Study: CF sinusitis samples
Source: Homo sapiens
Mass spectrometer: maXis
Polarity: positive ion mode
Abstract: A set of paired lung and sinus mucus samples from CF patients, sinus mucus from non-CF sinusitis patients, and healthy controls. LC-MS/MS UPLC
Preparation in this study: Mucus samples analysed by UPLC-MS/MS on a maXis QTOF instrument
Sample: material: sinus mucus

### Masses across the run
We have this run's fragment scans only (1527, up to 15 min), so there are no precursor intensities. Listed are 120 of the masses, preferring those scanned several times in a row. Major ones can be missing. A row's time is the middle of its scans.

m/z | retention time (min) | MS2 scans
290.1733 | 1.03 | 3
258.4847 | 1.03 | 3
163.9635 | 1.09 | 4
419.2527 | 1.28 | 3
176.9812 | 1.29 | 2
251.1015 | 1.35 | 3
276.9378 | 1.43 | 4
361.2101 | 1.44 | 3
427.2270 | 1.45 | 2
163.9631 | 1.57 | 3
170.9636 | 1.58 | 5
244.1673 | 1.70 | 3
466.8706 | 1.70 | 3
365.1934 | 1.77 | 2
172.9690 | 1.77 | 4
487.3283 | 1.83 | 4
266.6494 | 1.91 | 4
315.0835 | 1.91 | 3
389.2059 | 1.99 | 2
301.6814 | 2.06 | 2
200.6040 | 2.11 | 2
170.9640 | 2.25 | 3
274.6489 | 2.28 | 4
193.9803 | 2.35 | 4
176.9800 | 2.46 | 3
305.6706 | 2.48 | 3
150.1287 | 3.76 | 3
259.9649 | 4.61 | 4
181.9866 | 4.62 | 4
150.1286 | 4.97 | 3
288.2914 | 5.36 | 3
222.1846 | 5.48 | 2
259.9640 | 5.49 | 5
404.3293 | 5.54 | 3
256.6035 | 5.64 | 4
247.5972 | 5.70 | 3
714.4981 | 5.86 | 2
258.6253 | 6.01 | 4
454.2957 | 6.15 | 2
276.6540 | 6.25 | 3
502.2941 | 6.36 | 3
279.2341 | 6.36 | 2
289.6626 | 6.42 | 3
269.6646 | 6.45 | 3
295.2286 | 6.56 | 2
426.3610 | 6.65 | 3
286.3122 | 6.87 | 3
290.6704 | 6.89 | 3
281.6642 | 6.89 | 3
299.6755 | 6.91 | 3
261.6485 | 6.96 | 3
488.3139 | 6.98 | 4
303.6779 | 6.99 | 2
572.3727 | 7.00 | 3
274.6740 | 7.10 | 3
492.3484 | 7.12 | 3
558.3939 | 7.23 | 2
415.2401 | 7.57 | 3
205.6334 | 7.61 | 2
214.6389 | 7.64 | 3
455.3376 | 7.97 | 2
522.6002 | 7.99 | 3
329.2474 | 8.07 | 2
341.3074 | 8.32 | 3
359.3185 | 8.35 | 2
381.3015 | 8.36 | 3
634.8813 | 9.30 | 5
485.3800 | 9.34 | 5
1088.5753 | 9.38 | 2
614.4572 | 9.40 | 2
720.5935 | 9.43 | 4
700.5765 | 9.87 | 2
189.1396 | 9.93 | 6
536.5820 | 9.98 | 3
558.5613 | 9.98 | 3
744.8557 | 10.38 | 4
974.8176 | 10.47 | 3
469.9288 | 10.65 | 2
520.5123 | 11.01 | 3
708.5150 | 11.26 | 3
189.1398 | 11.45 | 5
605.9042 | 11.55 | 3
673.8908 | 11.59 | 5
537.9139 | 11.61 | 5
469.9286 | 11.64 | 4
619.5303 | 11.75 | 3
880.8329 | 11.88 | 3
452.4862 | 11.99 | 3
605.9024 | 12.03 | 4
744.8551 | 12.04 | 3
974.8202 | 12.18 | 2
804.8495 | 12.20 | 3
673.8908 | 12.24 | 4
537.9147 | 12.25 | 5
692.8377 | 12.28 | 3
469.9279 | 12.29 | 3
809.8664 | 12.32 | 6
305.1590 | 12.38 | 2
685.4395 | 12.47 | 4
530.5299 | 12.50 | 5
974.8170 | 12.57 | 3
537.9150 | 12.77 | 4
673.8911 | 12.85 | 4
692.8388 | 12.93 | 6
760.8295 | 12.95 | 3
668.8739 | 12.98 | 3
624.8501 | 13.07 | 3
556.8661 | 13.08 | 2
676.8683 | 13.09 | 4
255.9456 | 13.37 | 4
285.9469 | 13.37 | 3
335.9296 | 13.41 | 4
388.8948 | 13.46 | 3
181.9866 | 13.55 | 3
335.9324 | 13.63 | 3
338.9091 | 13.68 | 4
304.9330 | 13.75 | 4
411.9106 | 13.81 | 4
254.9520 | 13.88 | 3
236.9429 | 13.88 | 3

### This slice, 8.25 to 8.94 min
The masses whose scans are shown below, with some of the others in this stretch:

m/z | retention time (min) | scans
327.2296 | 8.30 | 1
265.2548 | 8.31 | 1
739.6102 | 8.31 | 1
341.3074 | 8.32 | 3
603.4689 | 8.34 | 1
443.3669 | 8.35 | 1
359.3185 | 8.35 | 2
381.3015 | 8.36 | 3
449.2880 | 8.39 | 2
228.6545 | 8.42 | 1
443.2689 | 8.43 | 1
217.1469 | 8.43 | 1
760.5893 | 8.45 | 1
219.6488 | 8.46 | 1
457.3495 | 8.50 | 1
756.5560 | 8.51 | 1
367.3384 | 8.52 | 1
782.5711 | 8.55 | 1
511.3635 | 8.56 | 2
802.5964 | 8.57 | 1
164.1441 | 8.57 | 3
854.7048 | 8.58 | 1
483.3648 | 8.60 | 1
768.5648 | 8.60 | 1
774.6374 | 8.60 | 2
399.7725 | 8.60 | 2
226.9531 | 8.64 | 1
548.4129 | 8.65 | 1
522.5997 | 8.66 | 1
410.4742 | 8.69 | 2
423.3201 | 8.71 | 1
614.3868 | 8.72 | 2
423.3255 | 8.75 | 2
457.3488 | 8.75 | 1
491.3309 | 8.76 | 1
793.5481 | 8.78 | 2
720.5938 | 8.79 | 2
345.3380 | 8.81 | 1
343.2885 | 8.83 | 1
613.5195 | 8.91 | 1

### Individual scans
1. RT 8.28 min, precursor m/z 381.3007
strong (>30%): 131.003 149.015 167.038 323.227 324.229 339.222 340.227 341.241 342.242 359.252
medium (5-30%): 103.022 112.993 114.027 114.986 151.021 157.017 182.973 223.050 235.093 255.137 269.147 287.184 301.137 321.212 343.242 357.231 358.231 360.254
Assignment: Ion formula C21H42NaO4+; adduct and structure open. This ion alone may not settle the call. Much of the strong signal is not assigned to this ion.

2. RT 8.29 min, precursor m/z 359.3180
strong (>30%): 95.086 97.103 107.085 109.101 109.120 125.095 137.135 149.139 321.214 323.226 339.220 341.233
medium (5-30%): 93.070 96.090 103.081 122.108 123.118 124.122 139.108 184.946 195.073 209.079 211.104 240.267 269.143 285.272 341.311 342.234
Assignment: Ion formula C21H43O4+; adduct and structure open. Much of the strong signal is not assigned to this ion.

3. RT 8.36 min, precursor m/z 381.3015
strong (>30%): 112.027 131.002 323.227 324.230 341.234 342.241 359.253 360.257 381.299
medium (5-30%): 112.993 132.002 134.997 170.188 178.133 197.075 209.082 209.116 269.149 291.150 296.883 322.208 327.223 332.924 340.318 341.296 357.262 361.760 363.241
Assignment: Ion formula probably C21H42NaO4+. This ion alone may not settle the call. Much of the strong signal is not assigned to this ion.

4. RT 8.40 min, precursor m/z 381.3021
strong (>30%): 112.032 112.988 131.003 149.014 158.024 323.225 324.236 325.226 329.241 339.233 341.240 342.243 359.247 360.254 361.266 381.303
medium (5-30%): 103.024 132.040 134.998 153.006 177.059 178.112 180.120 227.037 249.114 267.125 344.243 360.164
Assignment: Ion formula C21H42NaO4+; adduct and structure open. This ion alone may not settle the call. Much of the strong signal is not assigned to this ion.

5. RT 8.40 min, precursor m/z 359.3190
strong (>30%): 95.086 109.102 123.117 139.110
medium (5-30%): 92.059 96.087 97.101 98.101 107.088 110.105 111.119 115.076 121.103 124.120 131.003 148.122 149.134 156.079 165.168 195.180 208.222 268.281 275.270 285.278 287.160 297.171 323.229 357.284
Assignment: Ion formula C21H43O4+; adduct and structure open. Much of the strong signal is not assigned to this ion.

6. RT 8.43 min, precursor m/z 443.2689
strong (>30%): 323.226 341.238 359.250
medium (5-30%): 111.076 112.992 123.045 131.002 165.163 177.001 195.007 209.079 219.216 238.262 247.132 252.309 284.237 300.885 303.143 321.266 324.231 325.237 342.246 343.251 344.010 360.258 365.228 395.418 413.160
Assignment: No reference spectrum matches. No confident formula.

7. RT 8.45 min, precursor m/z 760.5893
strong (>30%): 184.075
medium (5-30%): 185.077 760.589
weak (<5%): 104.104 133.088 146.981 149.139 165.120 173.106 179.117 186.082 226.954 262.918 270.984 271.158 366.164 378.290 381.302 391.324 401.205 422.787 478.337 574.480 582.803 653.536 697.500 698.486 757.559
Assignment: Ion C42H83NO8P+, likely [M+H]+ of C42H82NO8P; structure open. Class: Glycerophospholipids.
Peak assignments:
  184.075 C5H15NO4P+
  760.589 C42H83NO8P+ precursor

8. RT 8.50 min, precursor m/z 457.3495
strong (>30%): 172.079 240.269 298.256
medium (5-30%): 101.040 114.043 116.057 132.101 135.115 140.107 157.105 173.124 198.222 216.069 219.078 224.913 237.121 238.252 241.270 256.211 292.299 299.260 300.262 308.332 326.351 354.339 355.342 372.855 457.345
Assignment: Ion formula C25H49N2O3S+; adduct and structure open. A better scan would help confirm this.

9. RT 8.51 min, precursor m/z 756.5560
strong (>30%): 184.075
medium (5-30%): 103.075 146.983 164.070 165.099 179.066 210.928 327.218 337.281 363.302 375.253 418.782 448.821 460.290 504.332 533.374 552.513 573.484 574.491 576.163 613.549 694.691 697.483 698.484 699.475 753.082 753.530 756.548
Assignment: Ion formula probably C40H80NNaO8P+. Class: Glycerophospholipids.
Peak assignments:
  146.983 C2H5NaO4P+
  327.218 C18H31O5+
  697.483 C37H71NaO8P+ loss of C3H9N

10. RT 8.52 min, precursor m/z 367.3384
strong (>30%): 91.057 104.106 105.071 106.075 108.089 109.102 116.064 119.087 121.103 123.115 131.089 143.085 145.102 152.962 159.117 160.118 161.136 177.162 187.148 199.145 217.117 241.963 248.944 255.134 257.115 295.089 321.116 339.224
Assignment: Ion formula probably C27H43+. Much of the strong signal is not assigned to this ion.

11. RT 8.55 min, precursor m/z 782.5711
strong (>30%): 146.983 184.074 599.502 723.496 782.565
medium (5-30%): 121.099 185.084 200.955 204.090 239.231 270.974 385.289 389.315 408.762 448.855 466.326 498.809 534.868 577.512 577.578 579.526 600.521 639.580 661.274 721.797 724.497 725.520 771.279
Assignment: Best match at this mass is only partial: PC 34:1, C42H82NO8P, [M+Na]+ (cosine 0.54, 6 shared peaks). No confident formula. Precursor loses C3H9N to 723.496.

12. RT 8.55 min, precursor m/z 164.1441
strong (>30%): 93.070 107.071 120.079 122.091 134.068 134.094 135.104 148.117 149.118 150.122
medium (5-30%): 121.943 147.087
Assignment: Ion formula C11H18N+; adduct and structure open. A better scan would help confirm this. Much of the strong signal is not assigned to this ion.

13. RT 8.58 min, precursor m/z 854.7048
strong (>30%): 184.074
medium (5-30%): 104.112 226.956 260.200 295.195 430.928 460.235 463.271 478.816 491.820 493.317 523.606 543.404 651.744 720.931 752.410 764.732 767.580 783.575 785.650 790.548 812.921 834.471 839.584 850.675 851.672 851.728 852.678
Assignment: [M+H]+ of PC O-42:3, C50H96NO7P (rule-based lipid annotation).
Peak assignments:
  184.074 C5H15NO4P+

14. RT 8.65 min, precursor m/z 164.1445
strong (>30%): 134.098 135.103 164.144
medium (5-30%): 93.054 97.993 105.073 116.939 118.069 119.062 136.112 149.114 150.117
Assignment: Ion formula probably C11H18N+. Much of the strong signal is not assigned to this ion.

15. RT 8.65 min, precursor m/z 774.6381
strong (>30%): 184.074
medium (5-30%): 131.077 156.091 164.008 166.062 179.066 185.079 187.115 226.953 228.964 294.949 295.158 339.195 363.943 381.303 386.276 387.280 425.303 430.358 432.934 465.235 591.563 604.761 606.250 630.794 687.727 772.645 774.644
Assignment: A weak lead: PC O-36:1, C44H88NO7P, [M+H]+. A better scan would help confirm this.
Peak assignments:
  184.074 C5H15NO4P+
  339.195 C15H32O6P+
  381.303 C23H41O4+
  425.303 C21H46O6P+
  774.644 C44H89NO7P+ precursor

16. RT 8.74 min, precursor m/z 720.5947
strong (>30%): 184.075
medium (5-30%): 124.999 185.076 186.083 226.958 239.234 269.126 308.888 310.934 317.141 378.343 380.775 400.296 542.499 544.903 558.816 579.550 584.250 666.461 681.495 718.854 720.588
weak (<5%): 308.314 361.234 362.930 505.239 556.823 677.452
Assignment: [M+H]+ of PC O-32:0, C40H82NO7P (rule-based lipid annotation).
Peak assignments:
  124.999 C2H6O4P+
  184.075 C5H15NO4P+
  720.588 C40H83NO7P+ precursor

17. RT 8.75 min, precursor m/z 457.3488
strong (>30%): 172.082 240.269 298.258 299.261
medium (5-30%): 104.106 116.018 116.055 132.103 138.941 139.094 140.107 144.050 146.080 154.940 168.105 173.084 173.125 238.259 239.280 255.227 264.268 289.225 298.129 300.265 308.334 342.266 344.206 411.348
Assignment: Ion formula C25H49N2O3S+; adduct and structure open. A better scan would help confirm this.

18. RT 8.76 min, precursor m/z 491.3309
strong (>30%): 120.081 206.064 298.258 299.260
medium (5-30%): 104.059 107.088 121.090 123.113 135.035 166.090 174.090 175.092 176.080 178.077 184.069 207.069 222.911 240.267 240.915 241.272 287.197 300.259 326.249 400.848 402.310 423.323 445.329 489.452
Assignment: Ion C28H47N2O3S+, likely [M+H]+ of C28H46N2O3S; structure open. A better scan would help confirm this.
Peak assignments:
  120.081 C8H10N+
  121.090 C8H11N+•
  166.090 C6H16NO2S+
  206.064 C11H12NOS+
  298.258 C18H36NS+
  300.259 C20H32N2+•
  326.249 C22H32NO+
  402.310 C25H42N2S+•
  445.329 C27H45N2OS+ loss of CH2O2
Structure candidates for C28H46N2O3S [M+H]+, most likely first:
  CCCCCCCCCCCCCCCC1NC(C(=O)NC(Cc2ccccc2)C(=O)O)CS1 (in silico) (0.14)
  none of these (0.86)

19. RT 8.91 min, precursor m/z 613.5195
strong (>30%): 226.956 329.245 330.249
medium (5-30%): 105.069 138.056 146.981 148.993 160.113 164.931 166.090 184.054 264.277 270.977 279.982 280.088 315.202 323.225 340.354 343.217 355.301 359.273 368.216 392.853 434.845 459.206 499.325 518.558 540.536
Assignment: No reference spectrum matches. No confident formula.

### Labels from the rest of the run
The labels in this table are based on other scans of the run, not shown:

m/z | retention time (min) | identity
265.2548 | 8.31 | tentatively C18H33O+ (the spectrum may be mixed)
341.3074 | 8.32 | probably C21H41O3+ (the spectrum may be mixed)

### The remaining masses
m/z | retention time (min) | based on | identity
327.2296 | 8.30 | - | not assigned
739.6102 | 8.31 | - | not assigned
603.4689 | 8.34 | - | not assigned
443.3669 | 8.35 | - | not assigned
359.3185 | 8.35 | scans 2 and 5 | probably C21H43O4+ (the spectrum may be mixed)
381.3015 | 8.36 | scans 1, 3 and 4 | probably C21H42NaO4+ (the spectrum may be mixed)
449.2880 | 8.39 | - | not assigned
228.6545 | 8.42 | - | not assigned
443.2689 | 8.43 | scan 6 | not assigned
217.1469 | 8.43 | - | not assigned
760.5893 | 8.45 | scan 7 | probably C42H82NO8P [M+H]+
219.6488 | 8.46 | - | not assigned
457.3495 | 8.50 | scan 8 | probably C25H49N2O3S+
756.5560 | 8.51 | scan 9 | tentatively C40H80NNaO8P+
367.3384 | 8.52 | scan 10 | tentatively C27H43+ (the spectrum may be mixed)
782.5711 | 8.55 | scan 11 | not assigned
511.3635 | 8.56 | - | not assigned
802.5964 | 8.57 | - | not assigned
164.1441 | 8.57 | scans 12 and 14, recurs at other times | probably C11H18N+ (the spectrum may be mixed) (perhaps background, or a peak's tail)
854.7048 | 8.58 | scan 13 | PC O-42:3, C50H96NO7P [M+H]+
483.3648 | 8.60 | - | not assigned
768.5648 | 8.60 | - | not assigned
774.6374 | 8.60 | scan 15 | tentatively PC O-36:1, C44H88NO7P [M+H]+
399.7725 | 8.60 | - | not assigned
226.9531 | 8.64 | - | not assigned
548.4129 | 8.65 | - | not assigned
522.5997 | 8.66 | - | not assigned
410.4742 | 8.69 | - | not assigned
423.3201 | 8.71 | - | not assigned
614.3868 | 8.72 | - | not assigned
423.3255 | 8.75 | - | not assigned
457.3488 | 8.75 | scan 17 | probably C25H49N2O3S+
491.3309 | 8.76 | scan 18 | probably C28H46N2O3S [M+H]+
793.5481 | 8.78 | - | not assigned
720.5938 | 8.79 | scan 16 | PC O-32:0, C40H82NO7P [M+H]+
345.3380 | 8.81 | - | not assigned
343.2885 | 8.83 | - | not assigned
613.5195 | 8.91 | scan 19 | not assigned